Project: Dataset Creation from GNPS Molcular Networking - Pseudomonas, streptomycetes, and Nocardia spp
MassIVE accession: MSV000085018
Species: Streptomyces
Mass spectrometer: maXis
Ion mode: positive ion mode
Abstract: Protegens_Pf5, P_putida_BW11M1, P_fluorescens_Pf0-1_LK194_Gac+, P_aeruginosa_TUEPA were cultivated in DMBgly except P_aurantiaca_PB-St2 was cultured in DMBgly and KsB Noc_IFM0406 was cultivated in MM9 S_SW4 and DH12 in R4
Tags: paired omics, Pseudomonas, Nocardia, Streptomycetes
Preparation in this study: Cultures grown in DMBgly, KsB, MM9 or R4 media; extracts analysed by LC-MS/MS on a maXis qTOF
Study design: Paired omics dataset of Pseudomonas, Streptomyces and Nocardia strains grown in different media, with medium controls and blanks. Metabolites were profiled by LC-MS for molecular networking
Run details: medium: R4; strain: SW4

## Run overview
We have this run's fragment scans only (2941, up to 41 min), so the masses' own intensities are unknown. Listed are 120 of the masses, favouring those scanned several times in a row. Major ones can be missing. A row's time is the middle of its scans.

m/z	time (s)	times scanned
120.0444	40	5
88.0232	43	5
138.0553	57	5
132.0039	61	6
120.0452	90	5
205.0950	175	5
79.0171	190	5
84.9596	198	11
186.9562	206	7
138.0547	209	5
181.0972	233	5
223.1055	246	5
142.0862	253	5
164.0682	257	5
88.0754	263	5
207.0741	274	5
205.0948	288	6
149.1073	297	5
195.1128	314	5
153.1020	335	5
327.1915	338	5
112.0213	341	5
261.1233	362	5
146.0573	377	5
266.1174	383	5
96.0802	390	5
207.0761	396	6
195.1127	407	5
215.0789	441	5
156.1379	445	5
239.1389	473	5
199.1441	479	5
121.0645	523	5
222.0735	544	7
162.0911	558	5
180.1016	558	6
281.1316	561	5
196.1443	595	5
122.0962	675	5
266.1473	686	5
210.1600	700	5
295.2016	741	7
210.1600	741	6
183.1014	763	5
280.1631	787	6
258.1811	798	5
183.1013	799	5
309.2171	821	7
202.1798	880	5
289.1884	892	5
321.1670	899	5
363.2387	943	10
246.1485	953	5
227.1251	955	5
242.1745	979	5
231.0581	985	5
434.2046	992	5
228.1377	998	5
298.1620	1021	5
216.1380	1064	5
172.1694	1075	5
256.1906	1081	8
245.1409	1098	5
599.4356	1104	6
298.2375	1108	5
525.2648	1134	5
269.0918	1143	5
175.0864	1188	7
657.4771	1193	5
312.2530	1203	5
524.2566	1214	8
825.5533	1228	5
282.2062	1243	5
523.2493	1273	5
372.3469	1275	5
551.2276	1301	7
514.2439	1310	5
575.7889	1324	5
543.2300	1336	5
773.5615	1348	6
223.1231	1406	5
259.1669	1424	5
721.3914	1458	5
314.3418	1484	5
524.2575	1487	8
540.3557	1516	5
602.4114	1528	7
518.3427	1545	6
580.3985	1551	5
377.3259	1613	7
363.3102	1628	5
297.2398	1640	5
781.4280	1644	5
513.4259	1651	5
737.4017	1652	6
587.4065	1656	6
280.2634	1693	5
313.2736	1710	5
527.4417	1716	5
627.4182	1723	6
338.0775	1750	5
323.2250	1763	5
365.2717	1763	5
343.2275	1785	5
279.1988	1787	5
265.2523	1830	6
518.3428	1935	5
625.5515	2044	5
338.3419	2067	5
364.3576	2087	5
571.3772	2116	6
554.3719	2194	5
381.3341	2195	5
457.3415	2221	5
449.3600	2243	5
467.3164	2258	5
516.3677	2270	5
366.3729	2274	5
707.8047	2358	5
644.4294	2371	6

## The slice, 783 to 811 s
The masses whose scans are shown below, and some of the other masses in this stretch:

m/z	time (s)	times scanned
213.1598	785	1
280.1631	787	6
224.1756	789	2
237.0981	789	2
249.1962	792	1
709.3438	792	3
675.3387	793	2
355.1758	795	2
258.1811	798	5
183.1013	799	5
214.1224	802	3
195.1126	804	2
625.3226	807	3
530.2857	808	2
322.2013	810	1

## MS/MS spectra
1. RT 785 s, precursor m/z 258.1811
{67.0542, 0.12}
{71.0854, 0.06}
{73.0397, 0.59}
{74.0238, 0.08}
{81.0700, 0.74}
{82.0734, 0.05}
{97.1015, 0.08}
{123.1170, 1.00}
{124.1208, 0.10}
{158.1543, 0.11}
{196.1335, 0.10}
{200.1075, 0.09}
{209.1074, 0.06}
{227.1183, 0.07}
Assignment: Low-mass fragments fit 158.1543 C9H20NO+, 123.1170 C9H15+, 97.1015 C7H13+, 81.0700 C6H9+, 74.0238 C2H4NO2+, 73.0397 C2H5N2O+, 71.0854 C5H11+, 67.0542 C5H7+. Candidate ion formulas, none certain: C12H24N3O3+, score 0.44. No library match.

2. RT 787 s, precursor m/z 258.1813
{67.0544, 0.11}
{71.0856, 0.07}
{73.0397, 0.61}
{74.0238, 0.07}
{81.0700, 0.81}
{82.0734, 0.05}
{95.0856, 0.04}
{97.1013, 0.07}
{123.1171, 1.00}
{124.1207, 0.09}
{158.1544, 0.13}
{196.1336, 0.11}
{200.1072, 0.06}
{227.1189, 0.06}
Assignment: Low-mass fragments fit 158.1544 C9H20NO+, 123.1171 C9H15+, 97.1013 C7H13+, 81.0700 C6H9+, 74.0238 C2H4NO2+, 73.0397 C2H5N2O+, 71.0856 C5H11+, 67.0544 C5H7+. Candidate ion formulas, none certain: C12H24N3O3+, score 0.25. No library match.

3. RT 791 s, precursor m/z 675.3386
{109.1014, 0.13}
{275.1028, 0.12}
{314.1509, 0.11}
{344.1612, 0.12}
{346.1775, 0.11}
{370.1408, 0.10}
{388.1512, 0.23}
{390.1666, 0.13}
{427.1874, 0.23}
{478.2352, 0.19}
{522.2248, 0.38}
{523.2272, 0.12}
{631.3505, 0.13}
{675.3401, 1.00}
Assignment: Mass differences fit CO2 to 631.3505. Low-mass fragments fit 109.1014 C8H13+. Candidate ion formulas, none certain: C37H47N4O8+, score 0.09. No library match.

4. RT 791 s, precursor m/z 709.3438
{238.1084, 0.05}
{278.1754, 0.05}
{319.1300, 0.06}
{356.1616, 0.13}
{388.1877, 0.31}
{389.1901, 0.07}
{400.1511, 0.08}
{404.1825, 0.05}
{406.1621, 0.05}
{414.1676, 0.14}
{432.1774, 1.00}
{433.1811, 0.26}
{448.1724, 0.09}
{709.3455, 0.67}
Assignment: Candidate ion formulas, none certain: C37H49N4O10+, score 0.34. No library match.

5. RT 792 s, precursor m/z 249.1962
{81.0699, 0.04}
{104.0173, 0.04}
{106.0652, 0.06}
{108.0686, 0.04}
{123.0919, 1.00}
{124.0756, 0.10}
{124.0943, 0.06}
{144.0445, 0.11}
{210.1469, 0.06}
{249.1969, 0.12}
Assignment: Likely formula C15H24N2O ([M+H]+, ion C15H25N2O+).
Fragment ions:
  106.0652 C7H8N+ (loss of C8H17NO)
  123.0919 C7H11N2+ (loss of C8H14O)
  124.0756 C7H10NO+ (loss of C8H15N)
  249.1969 C15H25N2O+ (precursor)

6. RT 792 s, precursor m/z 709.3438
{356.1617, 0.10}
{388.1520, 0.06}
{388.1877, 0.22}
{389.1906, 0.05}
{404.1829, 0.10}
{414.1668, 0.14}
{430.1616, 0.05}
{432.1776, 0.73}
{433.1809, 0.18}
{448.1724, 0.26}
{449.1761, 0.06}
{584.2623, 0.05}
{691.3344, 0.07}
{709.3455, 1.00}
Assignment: Candidate ion formulas, none certain: C37H49N4O10+, score 0.13. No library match.

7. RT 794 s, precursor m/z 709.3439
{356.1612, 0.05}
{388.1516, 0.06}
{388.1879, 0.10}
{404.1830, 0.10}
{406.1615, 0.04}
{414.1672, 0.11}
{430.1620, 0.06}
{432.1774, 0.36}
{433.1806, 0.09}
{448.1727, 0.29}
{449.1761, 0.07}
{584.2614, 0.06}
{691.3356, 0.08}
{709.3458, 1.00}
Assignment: Formula only (level 4): C40H47F3N2O6, [M+H]+.
Fragment ions:
  406.1615 C25H22F2NO2+
  584.2614 C33H37F3NO5+ (loss of C7H11NO)
  691.3356 C40H46F3N2O5+ (loss of H2O)
  709.3458 C40H48F3N2O6+ (precursor)

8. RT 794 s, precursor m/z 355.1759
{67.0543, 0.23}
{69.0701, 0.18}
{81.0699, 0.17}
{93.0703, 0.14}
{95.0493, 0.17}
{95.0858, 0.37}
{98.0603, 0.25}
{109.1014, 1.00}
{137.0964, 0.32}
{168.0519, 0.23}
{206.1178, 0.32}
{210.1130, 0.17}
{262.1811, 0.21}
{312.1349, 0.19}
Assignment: Candidate ion formulas, none certain: C19H23N4O3+, score 0.71. The first would be C19H22N4O3 as [M+H]+. If C19H23N4O3+: fragment formulas: 312.1349 C17H18N3O3+, 210.1130 C11H16NO3+, 206.1178 C12H16NO2+, 137.0964 C9H13O+, 109.1014 C8H13+, 98.0603 C5H8NO+, 95.0858 C7H11+, 95.0493 C6H7O+, 93.0703 C7H9+, 81.0699 C6H9+, 69.0701 C5H9+, 67.0543 C5H7+. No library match.

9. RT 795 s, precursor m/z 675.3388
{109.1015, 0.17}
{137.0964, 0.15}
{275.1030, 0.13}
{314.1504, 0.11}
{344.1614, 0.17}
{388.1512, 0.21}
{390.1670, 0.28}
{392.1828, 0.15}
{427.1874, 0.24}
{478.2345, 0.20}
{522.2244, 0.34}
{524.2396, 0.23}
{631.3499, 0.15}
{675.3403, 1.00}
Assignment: Mass differences fit CO2 to 631.3499. Low-mass fragments fit 137.0964 C9H13O+, 109.1015 C8H13+. Formula: undetermined. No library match.

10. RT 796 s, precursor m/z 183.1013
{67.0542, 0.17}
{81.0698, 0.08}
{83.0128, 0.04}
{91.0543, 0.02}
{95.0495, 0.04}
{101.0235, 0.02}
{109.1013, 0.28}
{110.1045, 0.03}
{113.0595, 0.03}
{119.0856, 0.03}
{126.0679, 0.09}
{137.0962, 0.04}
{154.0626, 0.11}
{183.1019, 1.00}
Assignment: Likely formula C10H14O3 ([M+H]+, ion C10H15O3+).
Fragment ions:
  67.0542 C5H7+ (loss of C5H8O3)
  81.0698 C6H9+ (loss of C4H6O3)
  83.0128 C4H3O2+ (loss of C6H12O)
  91.0543 C7H7+ (loss of C3H8O3)
  95.0495 C6H7O+ (loss of C4H8O2)
  101.0235 C4H5O3+ (loss of C6H10)
  109.1013 C8H13+ (loss of C2H2O3)
  113.0595 C6H9O2+ (loss of C4H6O)
  119.0856 C9H11+ (loss of CH2O2 + H2O)
  137.0962 C9H13O+ (loss of CH2O2)
  154.0626 C8H10O3+•
  183.1019 C10H15O3+ (precursor)

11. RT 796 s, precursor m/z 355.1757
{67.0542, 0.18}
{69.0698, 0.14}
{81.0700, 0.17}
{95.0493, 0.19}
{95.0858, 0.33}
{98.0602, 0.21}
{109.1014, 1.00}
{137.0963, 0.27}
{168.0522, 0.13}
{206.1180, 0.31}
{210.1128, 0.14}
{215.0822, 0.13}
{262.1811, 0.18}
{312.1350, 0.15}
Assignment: Candidate ion formulas, none certain: C19H23N4O3+, score 0.60. The first would be C19H22N4O3 as [M+H]+. If C19H23N4O3+: fragment formulas: 312.1350 C17H18N3O3+, 215.0822 C12H11N2O2+, 210.1128 C11H16NO3+, 206.1180 C12H16NO2+, 137.0963 C9H13O+, 109.1014 C8H13+, 98.0602 C5H8NO+, 95.0858 C7H11+, 95.0493 C6H7O+, 81.0700 C6H9+, 69.0698 C5H9+, 67.0542 C5H7+. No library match.

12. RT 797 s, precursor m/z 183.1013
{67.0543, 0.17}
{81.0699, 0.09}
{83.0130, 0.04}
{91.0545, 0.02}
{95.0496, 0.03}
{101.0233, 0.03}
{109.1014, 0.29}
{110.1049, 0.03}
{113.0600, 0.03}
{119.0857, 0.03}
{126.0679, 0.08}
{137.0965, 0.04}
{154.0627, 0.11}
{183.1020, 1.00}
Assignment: Likely formula C10H14O3 ([M+H]+, ion C10H15O3+).
Fragment ions:
  67.0543 C5H7+ (loss of C5H8O3)
  81.0699 C6H9+ (loss of C4H6O3)
  83.0130 C4H3O2+ (loss of C6H12O)
  91.0545 C7H7+ (loss of C3H8O3)
  95.0496 C6H7O+ (loss of C4H8O2)
  101.0233 C4H5O3+ (loss of C6H10)
  109.1014 C8H13+ (loss of C2H2O3)
  113.0600 C6H9O2+ (loss of C4H6O)
  119.0857 C9H11+ (loss of CH2O2 + H2O)
  137.0965 C9H13O+ (loss of CH2O2)
  154.0627 C8H10O3+•
  183.1020 C10H15O3+ (precursor)

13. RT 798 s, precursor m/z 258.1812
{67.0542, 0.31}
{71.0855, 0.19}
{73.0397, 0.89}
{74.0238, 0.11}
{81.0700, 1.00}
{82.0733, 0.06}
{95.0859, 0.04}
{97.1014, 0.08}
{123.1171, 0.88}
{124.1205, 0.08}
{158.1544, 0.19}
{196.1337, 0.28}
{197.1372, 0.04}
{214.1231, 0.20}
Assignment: Candidate ion formulas, none certain: C12H24N3O3+, score 0.52. The first would be C12H23N3O3 as [M+H]+. If C12H24N3O3+: peaks explained: 196.1337 C11H18NO2+, 158.1544 C9H20NO+, 123.1171 C9H15+, 97.1014 C7H13+, 81.0700 C6H9+, 74.0238 C2H4NO2+, 73.0397 C2H5N2O+, 71.0855 C5H11+, 67.0542 C5H7+. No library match.

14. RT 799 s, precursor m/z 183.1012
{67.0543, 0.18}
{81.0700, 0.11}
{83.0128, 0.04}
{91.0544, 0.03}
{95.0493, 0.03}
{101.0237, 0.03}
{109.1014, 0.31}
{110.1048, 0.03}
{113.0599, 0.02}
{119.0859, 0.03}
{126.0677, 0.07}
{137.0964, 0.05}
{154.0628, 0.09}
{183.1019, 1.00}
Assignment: Likely formula C10H14O3 ([M+H]+, ion C10H15O3+).
Fragment ions:
  67.0543 C5H7+ (loss of C5H8O3)
  81.0700 C6H9+ (loss of C4H6O3)
  83.0128 C4H3O2+ (loss of C6H12O)
  91.0544 C7H7+ (loss of C3H8O3)
  95.0493 C6H7O+ (loss of C4H8O2)
  101.0237 C4H5O3+ (loss of C6H10)
  109.1014 C8H13+ (loss of C2H2O3)
  113.0599 C6H9O2+ (loss of C4H6O)
  119.0859 C9H11+ (loss of CH2O2 + H2O)
  137.0964 C9H13O+ (loss of CH2O2)
  154.0628 C8H10O3+•
  183.1019 C10H15O3+ (precursor)

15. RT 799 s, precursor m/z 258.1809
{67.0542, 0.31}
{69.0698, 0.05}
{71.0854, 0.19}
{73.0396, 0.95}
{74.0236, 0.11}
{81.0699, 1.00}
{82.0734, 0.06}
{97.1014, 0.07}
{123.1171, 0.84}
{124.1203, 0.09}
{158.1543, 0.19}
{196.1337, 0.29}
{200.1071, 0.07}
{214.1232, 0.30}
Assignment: Candidate ion formulas, none certain: C12H24N3O3+, score 0.54. The first would be C12H23N3O3 as [M+H]+. If C12H24N3O3+: fragment formulas: 196.1337 C11H18NO2+, 158.1543 C9H20NO+, 123.1171 C9H15+, 97.1014 C7H13+, 81.0699 C6H9+, 74.0236 C2H4NO2+, 73.0396 C2H5N2O+, 71.0854 C5H11+, 69.0698 C5H9+, 67.0542 C5H7+. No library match.

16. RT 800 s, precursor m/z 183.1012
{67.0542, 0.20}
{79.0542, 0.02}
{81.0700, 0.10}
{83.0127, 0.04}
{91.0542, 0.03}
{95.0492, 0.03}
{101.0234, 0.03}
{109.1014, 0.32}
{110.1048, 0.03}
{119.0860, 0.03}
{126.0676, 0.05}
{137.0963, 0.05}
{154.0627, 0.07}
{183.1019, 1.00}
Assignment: Likely formula C10H14O3 ([M+H]+, ion C10H15O3+).
Fragment ions:
  67.0542 C5H7+ (loss of C5H8O3)
  79.0542 C6H7+ (loss of C4H8O3)
  81.0700 C6H9+ (loss of C4H6O3)
  83.0127 C4H3O2+ (loss of C6H12O)
  91.0542 C7H7+ (loss of C3H8O3)
  95.0492 C6H7O+ (loss of C4H8O2)
  101.0234 C4H5O3+ (loss of C6H10)
  109.1014 C8H13+ (loss of C2H2O3)
  119.0860 C9H11+ (loss of CH2O2 + H2O)
  137.0963 C9H13O+ (loss of CH2O2)
  154.0627 C8H10O3+•
  183.1019 C10H15O3+ (precursor)

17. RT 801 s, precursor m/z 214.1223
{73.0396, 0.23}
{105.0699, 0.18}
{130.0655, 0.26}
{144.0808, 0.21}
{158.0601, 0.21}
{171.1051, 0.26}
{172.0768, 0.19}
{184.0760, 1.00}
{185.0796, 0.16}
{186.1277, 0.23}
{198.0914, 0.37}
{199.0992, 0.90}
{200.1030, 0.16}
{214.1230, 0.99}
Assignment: Precursor ion composition C14H16NO+; no structure assigned.
Fragment ions:
  105.0699 C8H9+ (loss of C6H7NO)
  130.0655 C9H8N+ (loss of C5H8O)
  144.0808 C10H10N+ (loss of C4H6O)
  158.0601 C10H8NO+ (loss of C4H8)
  171.1051 C12H13N+•
  172.0768 C11H10NO+ (loss of C3H6)
  184.0760 C12H10NO+ (loss of C2H6)
  186.1277 C13H16N+ (loss of CO)
  198.0914 C13H12NO+ (loss of CH4)
  199.0992 C13H13NO+•
  214.1230 C14H16NO+ (precursor)

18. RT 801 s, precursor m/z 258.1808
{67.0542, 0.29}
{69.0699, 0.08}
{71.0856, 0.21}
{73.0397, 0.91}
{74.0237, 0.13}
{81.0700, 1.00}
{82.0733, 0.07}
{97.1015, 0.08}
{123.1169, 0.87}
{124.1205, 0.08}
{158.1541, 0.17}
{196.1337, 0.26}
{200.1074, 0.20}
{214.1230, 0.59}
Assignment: Low-mass fragments fit 158.1541 C9H20NO+, 123.1169 C9H15+, 97.1015 C7H13+, 81.0700 C6H9+, 74.0237 C2H4NO2+, 73.0397 C2H5N2O+, 71.0856 C5H11+, 69.0699 C5H9+, 67.0542 C5H7+. Candidate ion formulas, none certain: C12H24N3O3+, score 0.33. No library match.

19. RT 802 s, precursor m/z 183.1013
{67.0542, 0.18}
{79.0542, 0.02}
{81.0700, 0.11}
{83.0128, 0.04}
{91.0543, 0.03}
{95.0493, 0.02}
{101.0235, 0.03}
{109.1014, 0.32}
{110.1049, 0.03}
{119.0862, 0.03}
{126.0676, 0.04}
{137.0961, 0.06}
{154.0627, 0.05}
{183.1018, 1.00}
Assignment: Likely formula C10H14O3 ([M+H]+, ion C10H15O3+).
Fragment ions:
  67.0542 C5H7+ (loss of C5H8O3)
  79.0542 C6H7+ (loss of C4H8O3)
  81.0700 C6H9+ (loss of C4H6O3)
  83.0128 C4H3O2+ (loss of C6H12O)
  91.0543 C7H7+ (loss of C3H8O3)
  95.0493 C6H7O+ (loss of C4H8O2)
  101.0235 C4H5O3+ (loss of C6H10)
  109.1014 C8H13+ (loss of C2H2O3)
  119.0862 C9H11+ (loss of CH2O2 + H2O)
  137.0961 C9H13O+ (loss of CH2O2)
  154.0627 C8H10O3+•
  183.1018 C10H15O3+ (precursor)

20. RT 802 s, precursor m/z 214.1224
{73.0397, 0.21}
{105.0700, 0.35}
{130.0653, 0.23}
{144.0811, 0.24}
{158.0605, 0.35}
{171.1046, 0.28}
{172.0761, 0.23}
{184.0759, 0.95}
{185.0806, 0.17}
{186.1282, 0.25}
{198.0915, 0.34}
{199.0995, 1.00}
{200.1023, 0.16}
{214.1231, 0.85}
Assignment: Precursor ion composition C14H16NO+; no structure assigned.
Fragment ions:
  105.0700 C8H9+ (loss of C6H7NO)
  130.0653 C9H8N+ (loss of C5H8O)
  144.0811 C10H10N+ (loss of C4H6O)
  158.0605 C10H8NO+ (loss of C4H8)
  171.1046 C12H13N+•
  172.0761 C11H10NO+ (loss of C3H6)
  184.0759 C12H10NO+ (loss of C2H6)
  186.1282 C13H16N+ (loss of CO)
  198.0915 C13H12NO+ (loss of CH4)
  199.0995 C13H13NO+•
  214.1231 C14H16NO+ (precursor)

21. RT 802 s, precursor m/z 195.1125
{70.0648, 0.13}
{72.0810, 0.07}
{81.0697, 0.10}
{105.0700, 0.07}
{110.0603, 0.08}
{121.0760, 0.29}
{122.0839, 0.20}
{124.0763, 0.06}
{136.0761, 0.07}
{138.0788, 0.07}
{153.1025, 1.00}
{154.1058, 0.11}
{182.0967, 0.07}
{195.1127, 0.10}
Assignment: Likely formula C10H14N2O2 ([M+H]+, ion C10H15N2O2+).
Fragment ions:
  70.0648 C4H8N+ (loss of C6H7NO2)
  72.0810 C4H10N+ (loss of C6H5NO2)
  81.0697 C6H9+ (loss of C4H6N2O2)
  105.0700 C8H9+ (loss of C2H6N2O2)
  110.0603 C6H8NO+ (loss of C4H7NO)
  121.0760 C7H9N2+ (loss of C3H6O2)
  122.0839 C7H10N2+•
  124.0763 C7H10NO+ (loss of C3H5NO)
  136.0761 C8H10NO+ (loss of C2H5NO)
  153.1025 C8H13N2O+ (loss of C2H2O)
  195.1127 C10H15N2O2+ (precursor)

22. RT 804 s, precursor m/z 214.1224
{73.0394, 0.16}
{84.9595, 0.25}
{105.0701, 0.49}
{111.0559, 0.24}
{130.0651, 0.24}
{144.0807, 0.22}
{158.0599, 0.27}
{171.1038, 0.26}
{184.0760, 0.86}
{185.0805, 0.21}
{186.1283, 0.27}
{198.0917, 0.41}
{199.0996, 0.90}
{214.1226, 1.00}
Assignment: Level 4: C14H16NO+.
Fragment ions:
  105.0701 C8H9+ (loss of C6H7NO)
  130.0651 C9H8N+ (loss of C5H8O)
  144.0807 C10H10N+ (loss of C4H6O)
  158.0599 C10H8NO+ (loss of C4H8)
  171.1038 C12H13N+•
  184.0760 C12H10NO+ (loss of C2H6)
  186.1283 C13H16N+ (loss of CO)
  198.0917 C13H12NO+ (loss of CH4)
  199.0996 C13H13NO+•
  214.1226 C14H16NO+ (precursor)

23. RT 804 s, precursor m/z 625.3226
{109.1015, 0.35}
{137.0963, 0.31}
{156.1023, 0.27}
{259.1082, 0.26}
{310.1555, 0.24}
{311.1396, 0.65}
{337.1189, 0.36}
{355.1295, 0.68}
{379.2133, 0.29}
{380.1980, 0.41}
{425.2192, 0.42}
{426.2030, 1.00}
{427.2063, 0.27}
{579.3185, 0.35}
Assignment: Mass differences fit CH2O2 to 579.3185. Low-mass fragments fit 156.1023 C8H14NO2+, 137.0963 C9H13O+, 109.1015 C8H13+. Candidate ion formulas, none certain: C33H45N4O8+, score 0.32. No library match.

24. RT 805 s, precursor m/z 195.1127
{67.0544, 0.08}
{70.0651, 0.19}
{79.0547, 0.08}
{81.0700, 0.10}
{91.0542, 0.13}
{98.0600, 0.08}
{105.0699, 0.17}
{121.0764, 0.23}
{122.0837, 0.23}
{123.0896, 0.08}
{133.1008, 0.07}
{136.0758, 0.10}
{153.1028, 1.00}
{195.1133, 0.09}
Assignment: Likely formula C10H14N2O2 ([M+H]+, ion C10H15N2O2+).
Fragment ions:
  67.0544 C5H7+ (loss of C5H8N2O2)
  70.0651 C4H8N+ (loss of C6H7NO2)
  79.0547 C6H7+ (loss of C4H8N2O2)
  81.0700 C6H9+ (loss of C4H6N2O2)
  91.0542 C7H7+ (loss of C3H8N2O2)
  98.0600 C5H8NO+ (loss of C5H7NO)
  105.0699 C8H9+ (loss of C2H6N2O2)
  121.0764 C7H9N2+ (loss of C3H6O2)
  122.0837 C7H10N2+•
  136.0758 C8H10NO+ (loss of C2H5NO)
  153.1028 C8H13N2O+ (loss of C2H2O)
  195.1133 C10H15N2O2+ (precursor)

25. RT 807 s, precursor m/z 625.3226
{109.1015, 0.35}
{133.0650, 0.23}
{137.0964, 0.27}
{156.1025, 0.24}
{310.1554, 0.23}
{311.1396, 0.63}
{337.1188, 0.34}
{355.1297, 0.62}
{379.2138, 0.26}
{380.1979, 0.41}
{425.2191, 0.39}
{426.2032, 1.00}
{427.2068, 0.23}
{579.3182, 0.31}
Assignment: Mass differences fit CH2O2 to 579.3182. Low-mass fragments fit 156.1025 C8H14NO2+, 137.0964 C9H13O+, 109.1015 C8H13+. Candidate ion formulas, none certain: C33H45N4O8+, score 0.30. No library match.

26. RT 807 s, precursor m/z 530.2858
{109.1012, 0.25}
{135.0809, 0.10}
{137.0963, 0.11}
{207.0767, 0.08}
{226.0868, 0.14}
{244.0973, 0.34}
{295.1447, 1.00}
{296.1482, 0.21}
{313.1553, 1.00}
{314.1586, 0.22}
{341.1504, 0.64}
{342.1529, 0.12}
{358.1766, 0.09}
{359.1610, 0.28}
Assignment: Tentatively CC1=CC(O)CC(O)Cc2nc(co2)C(=O)N2CCCC2C(=O)OC(C(C)C)C(C)C=CC(=O)NCC=C1 (C28H39N3O7, [M+H]+). Class: Macrolide lactams.
Possible structures for C28H39N3O7 [M+H]+ (probability):
  CC1=CC(O)CC(O)Cc2nc(co2)C(=O)N2CCCC2C(=O)OC(C(C)C)C(C)C=CC(=O)NCC=C1, p=0.65
  CC1=CC(O)CC(CO)c2nc(co2)C(=O)N2CCCC2C(=O)OC(C(C)C)C(C)C=CC(=O)NCC=C1, p=0.03
  none of these, p=0.32
Fragment ions:
  109.1012 C8H13+
  135.0809 C9H11O+
  137.0963 C9H13O+
  207.0767 C10H11N2O3+
  226.0868 C14H12NO2+
  244.0973 C14H14NO3+
  295.1447 C18H19N2O2+
  313.1553 C18H21N2O3+
  341.1504 C19H21N2O4+ (loss of C9H19NO3)
  358.1766 C19H24N3O4+ (loss of C9H16O3)
  359.1610 C19H23N2O5+ (loss of C9H17NO2)

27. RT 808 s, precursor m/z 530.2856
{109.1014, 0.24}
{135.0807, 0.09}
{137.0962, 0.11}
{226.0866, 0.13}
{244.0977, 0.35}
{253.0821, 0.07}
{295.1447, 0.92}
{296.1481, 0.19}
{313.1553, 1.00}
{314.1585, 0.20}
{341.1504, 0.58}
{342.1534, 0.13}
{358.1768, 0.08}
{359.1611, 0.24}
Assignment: Tentatively CC1=CC(O)CC(O)Cc2nc(co2)C(=O)N2CCCC2C(=O)OC(C(C)C)C(C)C=CC(=O)NCC=C1 (C28H39N3O7, [M+H]+). Class: Macrolide lactams.
Possible structures for C28H39N3O7 [M+H]+ (probability):
  CC1=CC(O)CC(O)Cc2nc(co2)C(=O)N2CCCC2C(=O)OC(C(C)C)C(C)C=CC(=O)NCC=C1, p=0.65
  CC1=CC(O)CC(CO)c2nc(co2)C(=O)N2CCCC2C(=O)OC(C(C)C)C(C)C=CC(=O)NCC=C1, p=0.03
  none of these, p=0.32
Fragment ions:
  109.1014 C8H13+
  135.0807 C9H11O+
  137.0962 C9H13O+
  226.0866 C14H12NO2+
  244.0977 C14H14NO3+
  253.0821 C11H13N2O5+
  295.1447 C18H19N2O2+
  313.1553 C18H21N2O3+
  341.1504 C19H21N2O4+ (loss of C9H19NO3)
  358.1768 C19H24N3O4+ (loss of C9H16O3)
  359.1611 C19H23N2O5+ (loss of C9H17NO2)

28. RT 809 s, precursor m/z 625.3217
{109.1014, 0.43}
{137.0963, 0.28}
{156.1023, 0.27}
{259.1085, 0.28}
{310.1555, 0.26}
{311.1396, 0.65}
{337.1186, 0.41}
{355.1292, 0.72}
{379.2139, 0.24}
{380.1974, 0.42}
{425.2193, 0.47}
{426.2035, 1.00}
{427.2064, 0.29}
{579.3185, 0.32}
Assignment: Mass differences fit CH2O2 to 579.3185. Low-mass fragments fit 156.1023 C8H14NO2+, 137.0963 C9H13O+, 109.1014 C8H13+. Candidate ion formulas, none certain: C33H45N4O8+, score 0.15. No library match.

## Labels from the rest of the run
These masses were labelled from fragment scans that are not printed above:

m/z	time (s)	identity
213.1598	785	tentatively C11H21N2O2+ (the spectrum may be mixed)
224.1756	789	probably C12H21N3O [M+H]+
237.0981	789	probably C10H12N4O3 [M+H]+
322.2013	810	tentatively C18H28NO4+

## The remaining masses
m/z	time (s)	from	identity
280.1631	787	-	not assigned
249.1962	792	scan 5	probably C15H24N2O [M+H]+
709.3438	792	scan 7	probably C40H47F3N2O6 [M+H]+
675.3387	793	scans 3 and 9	not assigned
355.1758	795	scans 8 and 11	not assigned
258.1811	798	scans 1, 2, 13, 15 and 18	not assigned
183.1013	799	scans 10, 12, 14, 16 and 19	probably C10H14O3 [M+H]+
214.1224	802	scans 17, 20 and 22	C14H16NO+
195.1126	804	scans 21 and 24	probably C10H14N2O2 [M+H]+
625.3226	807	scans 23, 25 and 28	not assigned
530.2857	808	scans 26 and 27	tentatively CC1=CC(O)CC(O)Cc2nc(co2)C(=O)N2CCCC2C(=O)OC(C(C)C)C(C)C=CC(=O)NCC=C1, C28H39N3O7 [M+H]+